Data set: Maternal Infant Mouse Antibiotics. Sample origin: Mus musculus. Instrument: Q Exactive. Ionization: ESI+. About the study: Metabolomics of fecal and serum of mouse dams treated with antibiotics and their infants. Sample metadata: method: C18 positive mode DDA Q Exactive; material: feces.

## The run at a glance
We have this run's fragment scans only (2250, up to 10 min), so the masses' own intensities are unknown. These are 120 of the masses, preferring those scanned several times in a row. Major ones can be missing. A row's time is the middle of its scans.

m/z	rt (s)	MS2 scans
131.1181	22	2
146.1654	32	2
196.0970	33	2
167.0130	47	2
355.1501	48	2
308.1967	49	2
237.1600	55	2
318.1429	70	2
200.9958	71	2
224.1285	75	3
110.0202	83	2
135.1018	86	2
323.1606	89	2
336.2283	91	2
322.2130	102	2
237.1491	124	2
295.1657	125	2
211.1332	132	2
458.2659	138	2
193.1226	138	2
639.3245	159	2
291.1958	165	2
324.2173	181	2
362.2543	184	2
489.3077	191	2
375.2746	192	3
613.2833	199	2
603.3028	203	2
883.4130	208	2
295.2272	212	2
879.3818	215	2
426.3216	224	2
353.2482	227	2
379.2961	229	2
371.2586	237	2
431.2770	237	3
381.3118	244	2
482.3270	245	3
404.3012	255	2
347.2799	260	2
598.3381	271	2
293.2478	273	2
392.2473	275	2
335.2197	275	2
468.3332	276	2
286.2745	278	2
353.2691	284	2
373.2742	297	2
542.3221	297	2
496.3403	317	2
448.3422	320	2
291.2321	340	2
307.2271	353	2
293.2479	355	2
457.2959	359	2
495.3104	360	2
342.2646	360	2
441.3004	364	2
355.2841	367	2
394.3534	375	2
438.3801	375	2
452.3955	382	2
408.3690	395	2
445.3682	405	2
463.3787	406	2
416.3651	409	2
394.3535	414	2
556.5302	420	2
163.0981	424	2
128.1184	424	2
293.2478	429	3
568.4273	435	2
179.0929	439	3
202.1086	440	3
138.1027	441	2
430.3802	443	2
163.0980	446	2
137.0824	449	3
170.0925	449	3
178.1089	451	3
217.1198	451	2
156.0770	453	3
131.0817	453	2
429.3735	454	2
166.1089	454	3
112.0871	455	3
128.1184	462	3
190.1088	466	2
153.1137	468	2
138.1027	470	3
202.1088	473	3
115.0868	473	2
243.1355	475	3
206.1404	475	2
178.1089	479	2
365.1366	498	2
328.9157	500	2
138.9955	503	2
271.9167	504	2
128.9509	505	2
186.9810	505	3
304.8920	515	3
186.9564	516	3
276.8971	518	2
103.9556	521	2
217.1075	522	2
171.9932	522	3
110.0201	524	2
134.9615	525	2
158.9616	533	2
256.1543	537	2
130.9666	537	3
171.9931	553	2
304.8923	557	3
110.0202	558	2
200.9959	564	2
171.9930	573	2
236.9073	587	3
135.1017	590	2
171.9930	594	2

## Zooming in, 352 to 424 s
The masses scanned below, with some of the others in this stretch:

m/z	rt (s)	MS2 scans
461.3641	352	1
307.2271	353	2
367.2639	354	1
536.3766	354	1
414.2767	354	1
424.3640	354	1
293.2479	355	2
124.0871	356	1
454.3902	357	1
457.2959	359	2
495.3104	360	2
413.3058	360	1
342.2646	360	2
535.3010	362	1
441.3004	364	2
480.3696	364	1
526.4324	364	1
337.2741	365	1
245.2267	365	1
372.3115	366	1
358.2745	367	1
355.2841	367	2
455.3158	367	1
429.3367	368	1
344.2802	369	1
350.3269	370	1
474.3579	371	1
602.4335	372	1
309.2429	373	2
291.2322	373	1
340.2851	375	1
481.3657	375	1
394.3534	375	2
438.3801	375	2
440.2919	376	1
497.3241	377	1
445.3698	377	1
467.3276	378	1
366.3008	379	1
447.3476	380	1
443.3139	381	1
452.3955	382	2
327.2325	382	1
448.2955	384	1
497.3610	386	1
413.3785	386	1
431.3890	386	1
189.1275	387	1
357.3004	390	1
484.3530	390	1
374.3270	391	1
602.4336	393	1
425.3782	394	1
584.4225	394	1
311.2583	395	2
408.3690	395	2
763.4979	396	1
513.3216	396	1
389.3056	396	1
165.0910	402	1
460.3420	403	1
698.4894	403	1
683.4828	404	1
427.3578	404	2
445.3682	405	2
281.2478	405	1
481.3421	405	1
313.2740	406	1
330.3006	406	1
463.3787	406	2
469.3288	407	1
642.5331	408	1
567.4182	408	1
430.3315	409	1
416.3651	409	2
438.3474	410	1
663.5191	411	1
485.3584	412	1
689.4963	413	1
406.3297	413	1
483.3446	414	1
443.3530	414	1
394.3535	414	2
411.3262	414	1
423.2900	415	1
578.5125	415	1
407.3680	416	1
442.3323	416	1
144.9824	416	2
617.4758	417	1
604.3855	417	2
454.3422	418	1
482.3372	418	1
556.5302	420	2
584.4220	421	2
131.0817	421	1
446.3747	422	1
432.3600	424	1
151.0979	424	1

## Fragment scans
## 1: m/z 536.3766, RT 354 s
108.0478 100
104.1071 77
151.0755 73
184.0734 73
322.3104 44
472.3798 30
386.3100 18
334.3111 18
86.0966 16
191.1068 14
Low-mass fragments fit 151.0755 C9H11O2+, 104.1071 C5H14NO+, 86.0966 C5H12N+. Ranked ion formulas (unconfirmed): C31H54NO4S+ 0.21.

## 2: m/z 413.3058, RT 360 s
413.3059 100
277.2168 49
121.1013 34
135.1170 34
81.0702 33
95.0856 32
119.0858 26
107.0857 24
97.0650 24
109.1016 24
Low-mass fragments fit 135.1170 C10H15+, 119.0858 C9H11+, 109.1016 C8H13+, 107.0857 C8H11+, 97.0650 C6H9O+, 95.0856 C7H11+, 81.0702 C6H9+.

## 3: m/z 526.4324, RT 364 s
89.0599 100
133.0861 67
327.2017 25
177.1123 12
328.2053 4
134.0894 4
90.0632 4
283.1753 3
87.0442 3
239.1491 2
C27H60NO8+; most likely C27H56O8 as [M+NH4]+. No structure assigned. (p = 0.99).
Candidates for C27H56O8 [M+NH4]+, with the chance of each: CCCCCCCCCCCCCOCCOCCOCCOCCOCCOCCOCCO 19%; CCCCCCCCCCCC(C)OCCOCCOCCOCCOCCOCCOCCO (in silico) 10%; not listed 71%
Peaks: m/z 327.2017 C14H31O8+

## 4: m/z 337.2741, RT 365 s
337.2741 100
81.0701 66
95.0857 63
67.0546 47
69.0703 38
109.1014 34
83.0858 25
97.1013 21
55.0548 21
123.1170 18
The ion is C21H37O3+. (p = 1.00).
Peaks: m/z 55.0548 C4H7+; m/z 67.0546 C5H7+; m/z 69.0703 C5H9+; m/z 81.0701 C6H9+; m/z 83.0858 C6H11+; m/z 95.0857 C7H11+; m/z 97.1013 C7H13+; m/z 109.1014 C8H13+; m/z 123.1170 C9H15+; m/z 337.2741 precursor

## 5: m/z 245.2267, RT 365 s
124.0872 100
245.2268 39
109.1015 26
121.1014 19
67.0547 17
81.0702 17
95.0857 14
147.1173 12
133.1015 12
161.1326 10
The ion is C18H29+. (p = 1.00).
Candidates for C18H30O [M+H-H2O]+, with the chance of each: octadeca-7,9,12,15-tetraen-6-ol, CCC=CCC=CCC=CC=CC(O)CCCCC 5%; not listed 95%
Peaks: m/z 67.0547 C5H7+; m/z 81.0702 C6H9+; m/z 95.0857 C7H11+; m/z 109.1015 C8H13+; m/z 133.1015 C10H13+; m/z 147.1173 C11H15+ (loss of C7H14); m/z 161.1326 C12H17+ (loss of C6H12); m/z 245.2268 precursor

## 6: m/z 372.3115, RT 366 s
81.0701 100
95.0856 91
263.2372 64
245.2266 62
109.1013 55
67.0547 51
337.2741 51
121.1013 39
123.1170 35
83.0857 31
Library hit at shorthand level: MG 18:2 | C21H38O4 | [M+NH4]+.
Peaks: m/z 81.0701 C6H9+; m/z 83.0857 C6H11+; m/z 95.0856 C7H11+; m/z 109.1013 C8H13+; m/z 123.1170 C9H15+; m/z 245.2266 C18H29+; m/z 263.2372 C18H31O+; m/z 337.2741 C21H37O3+ (loss of H2O + NH3)

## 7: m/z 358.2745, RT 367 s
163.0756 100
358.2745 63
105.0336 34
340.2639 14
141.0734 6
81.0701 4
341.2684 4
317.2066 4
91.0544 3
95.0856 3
Level 4: C23H35NO2 | [M+H]+.
Peaks: m/z 105.0336 C7H5O+; m/z 163.0756 C10H11O2+; m/z 340.2639 C23H34NO+ (loss of H2O); m/z 358.2745 precursor

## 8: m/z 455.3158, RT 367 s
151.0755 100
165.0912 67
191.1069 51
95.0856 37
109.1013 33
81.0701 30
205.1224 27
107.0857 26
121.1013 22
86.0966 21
Formula only (level 4): ion C29H43O4+; adduct uncertain.
Peaks: m/z 81.0701 C6H9+; m/z 95.0856 C7H11+; m/z 107.0857 C8H11+; m/z 109.1013 C8H13+; m/z 151.0755 C9H11O2+; m/z 165.0912 C10H13O2+; m/z 191.1069 C12H15O2+; m/z 205.1224 C13H17O2+

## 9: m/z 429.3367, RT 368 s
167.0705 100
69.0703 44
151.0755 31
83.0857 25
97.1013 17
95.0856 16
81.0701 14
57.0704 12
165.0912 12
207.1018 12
The ion is C28H45O3+. (p = 0.99). Likely class: Prenol lipids.
Peaks: m/z 57.0704 C4H9+; m/z 69.0703 C5H9+; m/z 81.0701 C6H9+; m/z 83.0857 C6H11+; m/z 95.0856 C7H11+; m/z 97.1013 C7H13+; m/z 151.0755 C9H11O2+; m/z 165.0912 C10H13O2+; m/z 167.0705 C9H11O3+; m/z 207.1018 C12H15O3+

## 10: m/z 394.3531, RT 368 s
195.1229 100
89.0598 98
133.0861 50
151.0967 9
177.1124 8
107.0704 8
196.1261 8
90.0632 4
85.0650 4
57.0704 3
C21H48NO5+; most likely C21H44O5 as [M+NH4]+. No structure assigned. (p = 0.98).
Candidates for C21H44O5 [M+NH4]+, with the chance of each: 2-[2-[2-(2-tridecoxyethoxy)ethoxy]ethoxy]ethanol, CCCCCCCCCCCCCOCCOCCOCCOCCO 13%; 2-[2-[2-(2-tridecan-7-yloxyethoxy)ethoxy]ethoxy]ethanol, CCCCCCC(CCCCCC)OCCOCCOCCOCCO 6%; CCCCCCCCCCCC(C)OCCOCCOCCOCCO (in silico) 4%; not listed 77%
Peaks: m/z 107.0704 C4H11O3+; m/z 151.0967 C6H15O4+; m/z 195.1229 C8H19O5+

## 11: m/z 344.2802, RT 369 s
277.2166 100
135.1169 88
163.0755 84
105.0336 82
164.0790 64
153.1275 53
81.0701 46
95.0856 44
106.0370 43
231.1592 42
C19H38NO4+; most likely C19H34O4 as [M+NH4]+. No structure assigned. (p = 0.98).
Peaks: m/z 81.0701 C6H9+; m/z 95.0856 C7H11+; m/z 105.0336 C7H5O+; m/z 135.1169 C10H15+; m/z 153.1275 C10H17O+; m/z 163.0755 C10H11O2+; m/z 231.1592 C12H23O4+; m/z 277.2166 C18H29O2+

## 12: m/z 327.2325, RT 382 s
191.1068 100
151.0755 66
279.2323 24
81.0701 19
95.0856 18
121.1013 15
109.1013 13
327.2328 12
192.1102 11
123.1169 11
Formula C22H30O2 ([M+H]+), rings plus double bonds: 8. No structure assigned.
Peaks: m/z 81.0701 C6H9+; m/z 95.0856 C7H11+; m/z 109.1013 C8H13+; m/z 123.1169 C9H15+; m/z 151.0755 C9H11O2+; m/z 191.1068 C12H15O2+; m/z 327.2328 precursor

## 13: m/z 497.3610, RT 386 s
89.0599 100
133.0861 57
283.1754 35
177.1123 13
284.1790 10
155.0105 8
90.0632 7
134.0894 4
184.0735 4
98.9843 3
The ion is C30H50NaO4+. Another ion of the same compound would help confirm this. (p = 0.91)

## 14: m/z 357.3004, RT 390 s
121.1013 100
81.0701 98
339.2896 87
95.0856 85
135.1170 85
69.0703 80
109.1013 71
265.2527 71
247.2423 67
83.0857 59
Lipid MG 18:1 (C21H40O4, [M+H]+), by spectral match.
Peaks: m/z 69.0703 C5H9+; m/z 81.0701 C6H9+; m/z 83.0857 C6H11+; m/z 95.0856 C7H11+; m/z 109.1013 C8H13+; m/z 135.1170 C10H15+; m/z 247.2423 C18H31+; m/z 265.2527 C18H33O+ (loss of C3H8O3); m/z 339.2896 C21H39O3+ (loss of H2O)

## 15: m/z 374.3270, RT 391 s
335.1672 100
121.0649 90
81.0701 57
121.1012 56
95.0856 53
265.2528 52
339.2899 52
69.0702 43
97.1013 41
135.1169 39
Appears at about the same time as scan 14, and the two masses fit one molecule, C21H40O4, as [M+H]+ there and [M+NH4]+ here. That would make the ion C21H44NO4+.
Peaks: m/z 69.0702 C5H9+; m/z 81.0701 C6H9+; m/z 95.0856 C7H11+; m/z 97.1013 C7H13+; m/z 121.0649 C8H9O+; m/z 135.1169 C10H15+; m/z 265.2528 C18H33O+; m/z 339.2899 C21H39O3+ (loss of H2O + NH3)

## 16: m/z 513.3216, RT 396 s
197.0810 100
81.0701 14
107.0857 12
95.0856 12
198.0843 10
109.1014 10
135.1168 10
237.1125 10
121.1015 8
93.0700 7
Tentative composition C31H45O6+. (p = 0.78).
Peaks: m/z 81.0701 C6H9+; m/z 93.0700 C7H9+; m/z 95.0856 C7H11+; m/z 107.0857 C8H11+; m/z 109.1014 C8H13+; m/z 135.1168 C10H15+; m/z 197.0810 C10H13O4+; m/z 237.1125 C13H17O4+

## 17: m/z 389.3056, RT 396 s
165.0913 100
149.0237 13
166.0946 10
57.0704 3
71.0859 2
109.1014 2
The ion is C25H41O3+. (p = 0.93). Likely class: Benzopyrans.
Peaks: m/z 149.0237 C8H5O3+; m/z 165.0913 C10H13O2+

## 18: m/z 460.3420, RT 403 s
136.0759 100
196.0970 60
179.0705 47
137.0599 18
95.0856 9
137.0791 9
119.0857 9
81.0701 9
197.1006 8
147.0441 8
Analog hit: FA 18:1 amide of tyrosine | [M+H]+ | delta +14.0157 | +CH2. Likely C28H45NO4, observed as [M+H]+. Suggests one more CH2 (methylated form or homolog). The link is tentative.
Peaks: m/z 81.0701 C6H9+; m/z 95.0856 C7H11+; m/z 119.0857 C9H11+; m/z 136.0759 C8H10NO+; m/z 137.0599 C8H9O2+; m/z 147.0441 C9H7O2+; m/z 179.0705 C10H11O3+; m/z 196.0970 C10H14NO3+

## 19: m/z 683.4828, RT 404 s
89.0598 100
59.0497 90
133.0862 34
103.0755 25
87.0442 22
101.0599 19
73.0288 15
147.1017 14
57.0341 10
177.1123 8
Low-mass fragments fit 147.1017 C7H15O3+, 133.0862 C6H13O3+, 103.0755 C5H11O2+, 101.0599 C5H9O2+, 89.0598 C4H9O2+, 87.0442 C4H7O2+, 73.0288 C3H5O2+, 59.0497 C3H7O+.

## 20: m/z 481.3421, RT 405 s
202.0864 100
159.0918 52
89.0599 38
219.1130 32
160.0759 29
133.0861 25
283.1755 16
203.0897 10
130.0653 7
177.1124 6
Level 4: C30H44N2O3 | [M+H]+.
Peaks: m/z 130.0653 C9H8N+; m/z 159.0918 C10H11N2+; m/z 160.0759 C10H10NO+; m/z 202.0864 C12H12NO2+; m/z 219.1130 C12H15N2O2+

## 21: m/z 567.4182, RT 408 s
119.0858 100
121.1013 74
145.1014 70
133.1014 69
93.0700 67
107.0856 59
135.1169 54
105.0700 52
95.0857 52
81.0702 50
The ion is C40H55O2+. (p = 1.00). Likely class: Prenol lipids.
Peaks: m/z 81.0702 C6H9+; m/z 93.0700 C7H9+; m/z 95.0857 C7H11+; m/z 105.0700 C8H9+; m/z 107.0856 C8H11+; m/z 119.0858 C9H11+; m/z 133.1014 C10H13+; m/z 135.1169 C10H15+; m/z 145.1014 C11H13+

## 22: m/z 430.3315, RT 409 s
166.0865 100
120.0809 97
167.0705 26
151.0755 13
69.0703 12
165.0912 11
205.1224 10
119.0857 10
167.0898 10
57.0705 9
Level 3: C27H43NO3 | [M+H]+ | FA 18:1 amide of phenylalanine or isomer.
Peaks: m/z 69.0703 C5H9+; m/z 120.0809 C8H10N+; m/z 166.0865 C9H12NO2+

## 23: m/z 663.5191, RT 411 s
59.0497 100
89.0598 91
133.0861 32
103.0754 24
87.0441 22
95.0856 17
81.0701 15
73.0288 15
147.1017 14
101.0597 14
Tentative composition C38H72NaO7+. Another ion of the same compound would help confirm this. (p = 0.56).
Peaks: m/z 59.0497 C3H7O+; m/z 73.0288 C3H5O2+; m/z 81.0701 C6H9+; m/z 87.0441 C4H7O2+; m/z 95.0856 C7H11+; m/z 101.0597 C5H9O2+; m/z 103.0754 C5H11O2+; m/z 147.1017 C7H15O3+

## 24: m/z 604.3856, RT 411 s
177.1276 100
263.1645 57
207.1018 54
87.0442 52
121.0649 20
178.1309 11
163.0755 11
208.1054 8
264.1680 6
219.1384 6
[M+NH4]+ of C34H50O8, probably Cc1cc(CCC(=O)OCCOCCOCCOC(=O)CCc2cc(C)c(O)c(C(C)(C)C)c2)cc(C(C)(C)C)c1O. (p = 0.84).
Candidates for C34H50O8 [M+NH4]+, with the chance of each: Cc1cc(CCC(=O)OCCOCCOCCOC(=O)CCc2cc(C)c(O)c(C(C)(C)C)c2)cc(C(C)(C)C)c1O 84%; not listed 16%
Peaks: m/z 87.0442 C4H7O2+; m/z 121.0649 C8H9O+; m/z 163.0755 C10H11O2+; m/z 177.1276 C12H17O+; m/z 207.1018 C12H15O3+; m/z 219.1384 C14H19O2+; m/z 263.1645 C16H23O3+

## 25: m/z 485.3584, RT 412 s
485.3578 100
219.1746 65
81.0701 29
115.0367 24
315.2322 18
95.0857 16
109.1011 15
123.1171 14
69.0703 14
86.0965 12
Low-mass fragments fit 123.1171 C9H15+, 109.1011 C8H13+, 95.0857 C7H11+, 86.0965 C5H12N+, 81.0701 C6H9+, 69.0703 C5H9+.

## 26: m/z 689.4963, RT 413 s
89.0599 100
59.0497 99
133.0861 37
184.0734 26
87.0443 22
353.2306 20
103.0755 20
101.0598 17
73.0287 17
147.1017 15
Tentative composition C39H70NaO8+. (p = 0.50).
Peaks: m/z 59.0497 C3H7O+; m/z 73.0287 C3H5O2+; m/z 87.0443 C4H7O2+; m/z 101.0598 C5H9O2+; m/z 103.0755 C5H11O2+; m/z 147.1017 C7H15O3+; m/z 353.2306 C18H34NaO5+

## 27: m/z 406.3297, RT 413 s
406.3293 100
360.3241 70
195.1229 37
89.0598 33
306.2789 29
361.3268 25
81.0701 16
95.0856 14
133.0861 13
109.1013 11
Losses from the precursor: CH2O2 to 360.3241. Low-mass fragments fit 133.0861 C6H13O3+, 109.1013 C8H13+, 95.0856 C7H11+, 89.0598 C4H9O2+, 81.0701 C6H9+.

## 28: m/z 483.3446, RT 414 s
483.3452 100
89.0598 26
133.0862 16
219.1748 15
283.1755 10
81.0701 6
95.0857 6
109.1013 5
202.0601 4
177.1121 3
Low-mass fragments fit 133.0862 C6H13O3+, 109.1013 C8H13+, 95.0857 C7H11+, 89.0598 C4H9O2+, 81.0701 C6H9+.

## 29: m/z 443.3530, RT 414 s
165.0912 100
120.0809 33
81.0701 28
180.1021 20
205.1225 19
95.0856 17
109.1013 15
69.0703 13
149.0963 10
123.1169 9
Low-mass fragments fit 165.0912 C10H13O2+, 149.0963 C10H13O+, 123.1169 C9H15+, 120.0809 C8H10N+, 109.1013 C8H13+, 95.0856 C7H11+, 81.0701 C6H9+, 69.0703 C5H9+.

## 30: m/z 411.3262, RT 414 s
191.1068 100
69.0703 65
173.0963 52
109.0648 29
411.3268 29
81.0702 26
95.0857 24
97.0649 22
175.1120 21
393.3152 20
[M+H]+ of C28H42O2; a weak lead is CC(C)C(C)C=CC(C)C1CCC2C3=C(CCC21C)C1(C)CCC(O)CC1=CC3=O or something close to it. This scan alone may not settle the call. (p = 0.51).
Candidates, with the chance of each: CC(C)C(C)C=CC(C)C1CCC2C3=C(CCC21C)C1(C)CCC(O)CC1=CC3=O as [M+H]+ 39%; Ergosterol peroxide, CC(C)C(C)C=CC(C)C1CCC2C1(C)CCC1C23C=CC2(CC(O)CCC12C)OO3 as [M+H-H2O]+ 4%; not listed 57%
Peaks: m/z 69.0703 C5H9+; m/z 81.0702 C6H9+; m/z 95.0857 C7H11+; m/z 97.0649 C6H9O+; m/z 109.0648 C7H9O+; m/z 173.0963 C12H13O+; m/z 175.1120 C12H15O+; m/z 191.1068 C12H15O2+; m/z 393.3152 C28H41O+ (loss of H2O); m/z 411.3268 precursor

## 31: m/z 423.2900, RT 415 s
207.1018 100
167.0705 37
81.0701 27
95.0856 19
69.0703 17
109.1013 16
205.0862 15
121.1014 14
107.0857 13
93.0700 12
Tentative composition C28H39O3+. (p = 0.54).
Peaks: m/z 69.0703 C5H9+; m/z 81.0701 C6H9+; m/z 93.0700 C7H9+; m/z 95.0856 C7H11+; m/z 107.0857 C8H11+; m/z 109.1013 C8H13+; m/z 167.0705 C9H11O3+; m/z 205.0862 C12H13O3+; m/z 207.1018 C12H15O3+

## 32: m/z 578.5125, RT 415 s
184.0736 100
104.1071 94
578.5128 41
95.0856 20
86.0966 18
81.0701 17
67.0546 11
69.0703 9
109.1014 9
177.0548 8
Low-mass fragments fit 109.1014 C8H13+, 104.1071 C5H14NO+, 95.0856 C7H11+, 86.0966 C5H12N+, 81.0701 C6H9+, 69.0703 C5H9+, 67.0546 C5H7+.

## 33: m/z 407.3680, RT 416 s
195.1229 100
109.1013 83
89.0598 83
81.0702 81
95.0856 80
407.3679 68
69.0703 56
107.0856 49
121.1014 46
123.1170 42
Low-mass fragments fit 123.1170 C9H15+, 109.1013 C8H13+, 107.0856 C8H11+, 95.0856 C7H11+, 89.0598 C4H9O2+, 81.0702 C6H9+, 69.0703 C5H9+.

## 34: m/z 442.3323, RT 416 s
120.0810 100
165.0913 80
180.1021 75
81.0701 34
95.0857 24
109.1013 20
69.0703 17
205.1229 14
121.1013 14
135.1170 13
C28H44NO3+; most likely C28H43NO3 as [M+H]+. No structure assigned. (p = 0.95).
Peaks: m/z 69.0703 C5H9+; m/z 81.0701 C6H9+; m/z 95.0857 C7H11+; m/z 109.1013 C8H13+; m/z 120.0810 C8H10N+; m/z 135.1170 C10H15+; m/z 165.0913 C10H13O2+; m/z 180.1021 C10H14NO2+; m/z 205.1229 C13H17O2+

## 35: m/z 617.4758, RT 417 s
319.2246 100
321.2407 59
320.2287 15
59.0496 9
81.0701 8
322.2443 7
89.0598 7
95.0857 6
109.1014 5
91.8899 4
C36H66NaO6+; most likely C36H66O6 as [M+Na]+. No structure assigned. (p = 0.74).
Peaks: m/z 59.0496 C3H7O+; m/z 81.0701 C6H9+; m/z 95.0857 C7H11+; m/z 109.1014 C8H13+; m/z 319.2246 C18H32NaO3+; m/z 321.2407 C18H34NaO3+

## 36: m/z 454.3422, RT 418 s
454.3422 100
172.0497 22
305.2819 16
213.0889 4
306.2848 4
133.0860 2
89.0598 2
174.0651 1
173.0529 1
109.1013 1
Low-mass fragments fit 133.0860 C6H13O3+, 109.1013 C8H13+, 89.0598 C4H9O2+.

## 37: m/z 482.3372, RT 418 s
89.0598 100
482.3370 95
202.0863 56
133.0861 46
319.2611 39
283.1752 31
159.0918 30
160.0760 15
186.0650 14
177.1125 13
Low-mass fragments fit 159.0918 C10H11N2+, 133.0861 C6H13O3+, 89.0598 C4H9O2+.

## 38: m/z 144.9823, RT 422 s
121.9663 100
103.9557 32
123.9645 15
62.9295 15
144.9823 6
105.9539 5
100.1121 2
Likely inorganic or metal-containing ion. (p = 0.80)

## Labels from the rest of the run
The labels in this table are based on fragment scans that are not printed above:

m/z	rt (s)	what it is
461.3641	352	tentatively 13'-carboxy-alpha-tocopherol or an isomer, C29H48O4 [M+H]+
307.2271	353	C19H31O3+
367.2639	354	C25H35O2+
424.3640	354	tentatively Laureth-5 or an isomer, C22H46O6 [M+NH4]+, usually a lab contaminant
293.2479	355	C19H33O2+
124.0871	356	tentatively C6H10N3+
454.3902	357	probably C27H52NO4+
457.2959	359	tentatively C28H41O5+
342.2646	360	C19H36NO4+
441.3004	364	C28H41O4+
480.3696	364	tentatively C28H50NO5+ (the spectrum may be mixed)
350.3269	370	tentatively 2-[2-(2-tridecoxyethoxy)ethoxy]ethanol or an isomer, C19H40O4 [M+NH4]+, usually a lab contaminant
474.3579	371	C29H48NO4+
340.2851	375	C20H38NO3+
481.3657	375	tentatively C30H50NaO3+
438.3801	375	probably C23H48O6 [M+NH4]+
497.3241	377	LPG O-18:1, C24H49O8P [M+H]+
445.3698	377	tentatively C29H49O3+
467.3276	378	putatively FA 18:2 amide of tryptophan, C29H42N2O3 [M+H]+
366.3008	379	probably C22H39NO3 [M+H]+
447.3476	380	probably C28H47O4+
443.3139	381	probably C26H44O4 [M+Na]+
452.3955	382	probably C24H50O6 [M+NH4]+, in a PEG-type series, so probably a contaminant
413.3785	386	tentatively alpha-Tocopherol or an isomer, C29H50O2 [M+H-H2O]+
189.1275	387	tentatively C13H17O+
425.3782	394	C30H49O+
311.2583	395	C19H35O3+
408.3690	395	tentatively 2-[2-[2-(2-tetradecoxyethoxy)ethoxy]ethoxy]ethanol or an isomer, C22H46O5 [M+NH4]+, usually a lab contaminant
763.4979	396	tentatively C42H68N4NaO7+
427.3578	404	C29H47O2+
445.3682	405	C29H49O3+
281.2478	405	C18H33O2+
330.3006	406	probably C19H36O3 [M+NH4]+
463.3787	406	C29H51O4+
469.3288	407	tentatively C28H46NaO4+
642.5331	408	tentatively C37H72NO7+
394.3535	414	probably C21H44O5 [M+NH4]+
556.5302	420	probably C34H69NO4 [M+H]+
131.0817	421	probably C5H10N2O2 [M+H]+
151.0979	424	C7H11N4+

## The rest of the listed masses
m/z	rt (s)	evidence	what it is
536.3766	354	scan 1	unassigned
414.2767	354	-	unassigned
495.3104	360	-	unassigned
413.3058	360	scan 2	unassigned
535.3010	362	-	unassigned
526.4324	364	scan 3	probably C27H56O8 [M+NH4]+
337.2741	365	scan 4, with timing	probably [M+H-H2O]+ of the molecule that gives 372.3115 (putatively MG 18:2)
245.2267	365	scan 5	C18H29+
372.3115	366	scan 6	putatively MG 18:2, C21H38O4 [M+NH4]+
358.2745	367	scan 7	probably C23H35NO2 [M+H]+
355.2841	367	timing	probably [M+H]+ of the molecule that gives 372.3115 (putatively MG 18:2)
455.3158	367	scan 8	C29H43O4+
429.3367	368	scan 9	C28H45O3+
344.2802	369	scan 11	probably C19H34O4 [M+NH4]+
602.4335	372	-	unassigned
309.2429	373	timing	probably [M+H-H2O]+ of the molecule that gives 344.2802 (C19H34O4)
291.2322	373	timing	probably [M+H-2H2O]+ of the molecule that gives 344.2802 (C19H34O4)
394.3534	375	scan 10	probably C21H44O5 [M+NH4]+
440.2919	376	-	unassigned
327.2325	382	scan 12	probably C22H30O2 [M+H]+
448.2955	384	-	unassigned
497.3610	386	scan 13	probably C30H50NaO4+
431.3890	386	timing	probably [M+H]+ of the molecule that gives 413.3785 (tentatively alpha-Tocopherol or an isomer)
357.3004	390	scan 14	putatively MG 18:1, C21H40O4 [M+H]+
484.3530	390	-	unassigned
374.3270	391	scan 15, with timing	probably [M+NH4]+ of the molecule that gives 357.3004 (putatively MG 18:1)
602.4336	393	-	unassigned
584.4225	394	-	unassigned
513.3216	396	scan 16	tentatively C31H45O6+
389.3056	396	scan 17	C25H41O3+
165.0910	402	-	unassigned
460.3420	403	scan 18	probably C28H45NO4 [M+H]+
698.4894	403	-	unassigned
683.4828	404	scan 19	unassigned
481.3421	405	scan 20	probably C30H44N2O3 [M+H]+
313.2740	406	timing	probably [M+H]+ of the molecule that gives 330.3006 (C19H36O3)
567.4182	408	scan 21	C40H55O2+
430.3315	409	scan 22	tentatively FA 18:1 amide of phenylalanine or an isomer, C27H43NO3 [M+H]+
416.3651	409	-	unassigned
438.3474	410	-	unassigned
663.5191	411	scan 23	tentatively C38H72NaO7+
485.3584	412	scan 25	unassigned
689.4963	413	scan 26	tentatively C39H70NaO8+
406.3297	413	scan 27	unassigned
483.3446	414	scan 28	unassigned
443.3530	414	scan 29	unassigned
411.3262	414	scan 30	tentatively CC(C)C(C)C=CC(C)C1CCC2C3=C(CCC21C)C1(C)CCC(O)CC1=CC3=O or an isomer, C28H42O2 [M+H]+
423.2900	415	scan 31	tentatively C28H39O3+
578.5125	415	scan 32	unassigned
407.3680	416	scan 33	unassigned
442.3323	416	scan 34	probably C28H43NO3 [M+H]+
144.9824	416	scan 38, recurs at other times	probably an inorganic or metal-containing ion (perhaps background, or a peak's tail)
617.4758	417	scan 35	probably C36H66O6 [M+Na]+
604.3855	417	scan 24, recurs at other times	likely Cc1cc(CCC(=O)OCCOCCOCCOC(=O)CCc2cc(C)c(O)c(C(C)(C)C)c2)cc(C(C)(C)C)c1O, C34H50O8 [M+NH4]+, usually a lab contaminant (perhaps background, or a peak's tail)
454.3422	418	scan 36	unassigned
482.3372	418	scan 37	unassigned
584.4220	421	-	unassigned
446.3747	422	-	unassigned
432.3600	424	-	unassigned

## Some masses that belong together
- At 366 s, 3 masses probably come from one molecule, putatively MG 18:2 (C21H38O4): 372.3115 [M+NH4]+, 355.2841 [M+H]+ and 337.2741 [M+H-H2O]+.
- At 369 s, 3 masses probably come from one molecule, C19H34O4: 344.2802 [M+NH4]+, 309.2429 [M+H-H2O]+ and 291.2322 [M+H-2H2O]+.
- At 386 s, 2 masses probably come from one molecule, tentatively alpha-Tocopherol or an isomer (C29H50O2): 413.3785 [M+H-H2O]+ and 431.3890 [M+H]+.
- At 390 s, 2 masses probably come from one molecule, putatively MG 18:1 (C21H40O4): 357.3004 [M+H]+ and 374.3270 [M+NH4]+.
- At 406 s, 2 masses probably come from one molecule, C19H36O3: 330.3006 [M+NH4]+ and 313.2740 [M+H]+.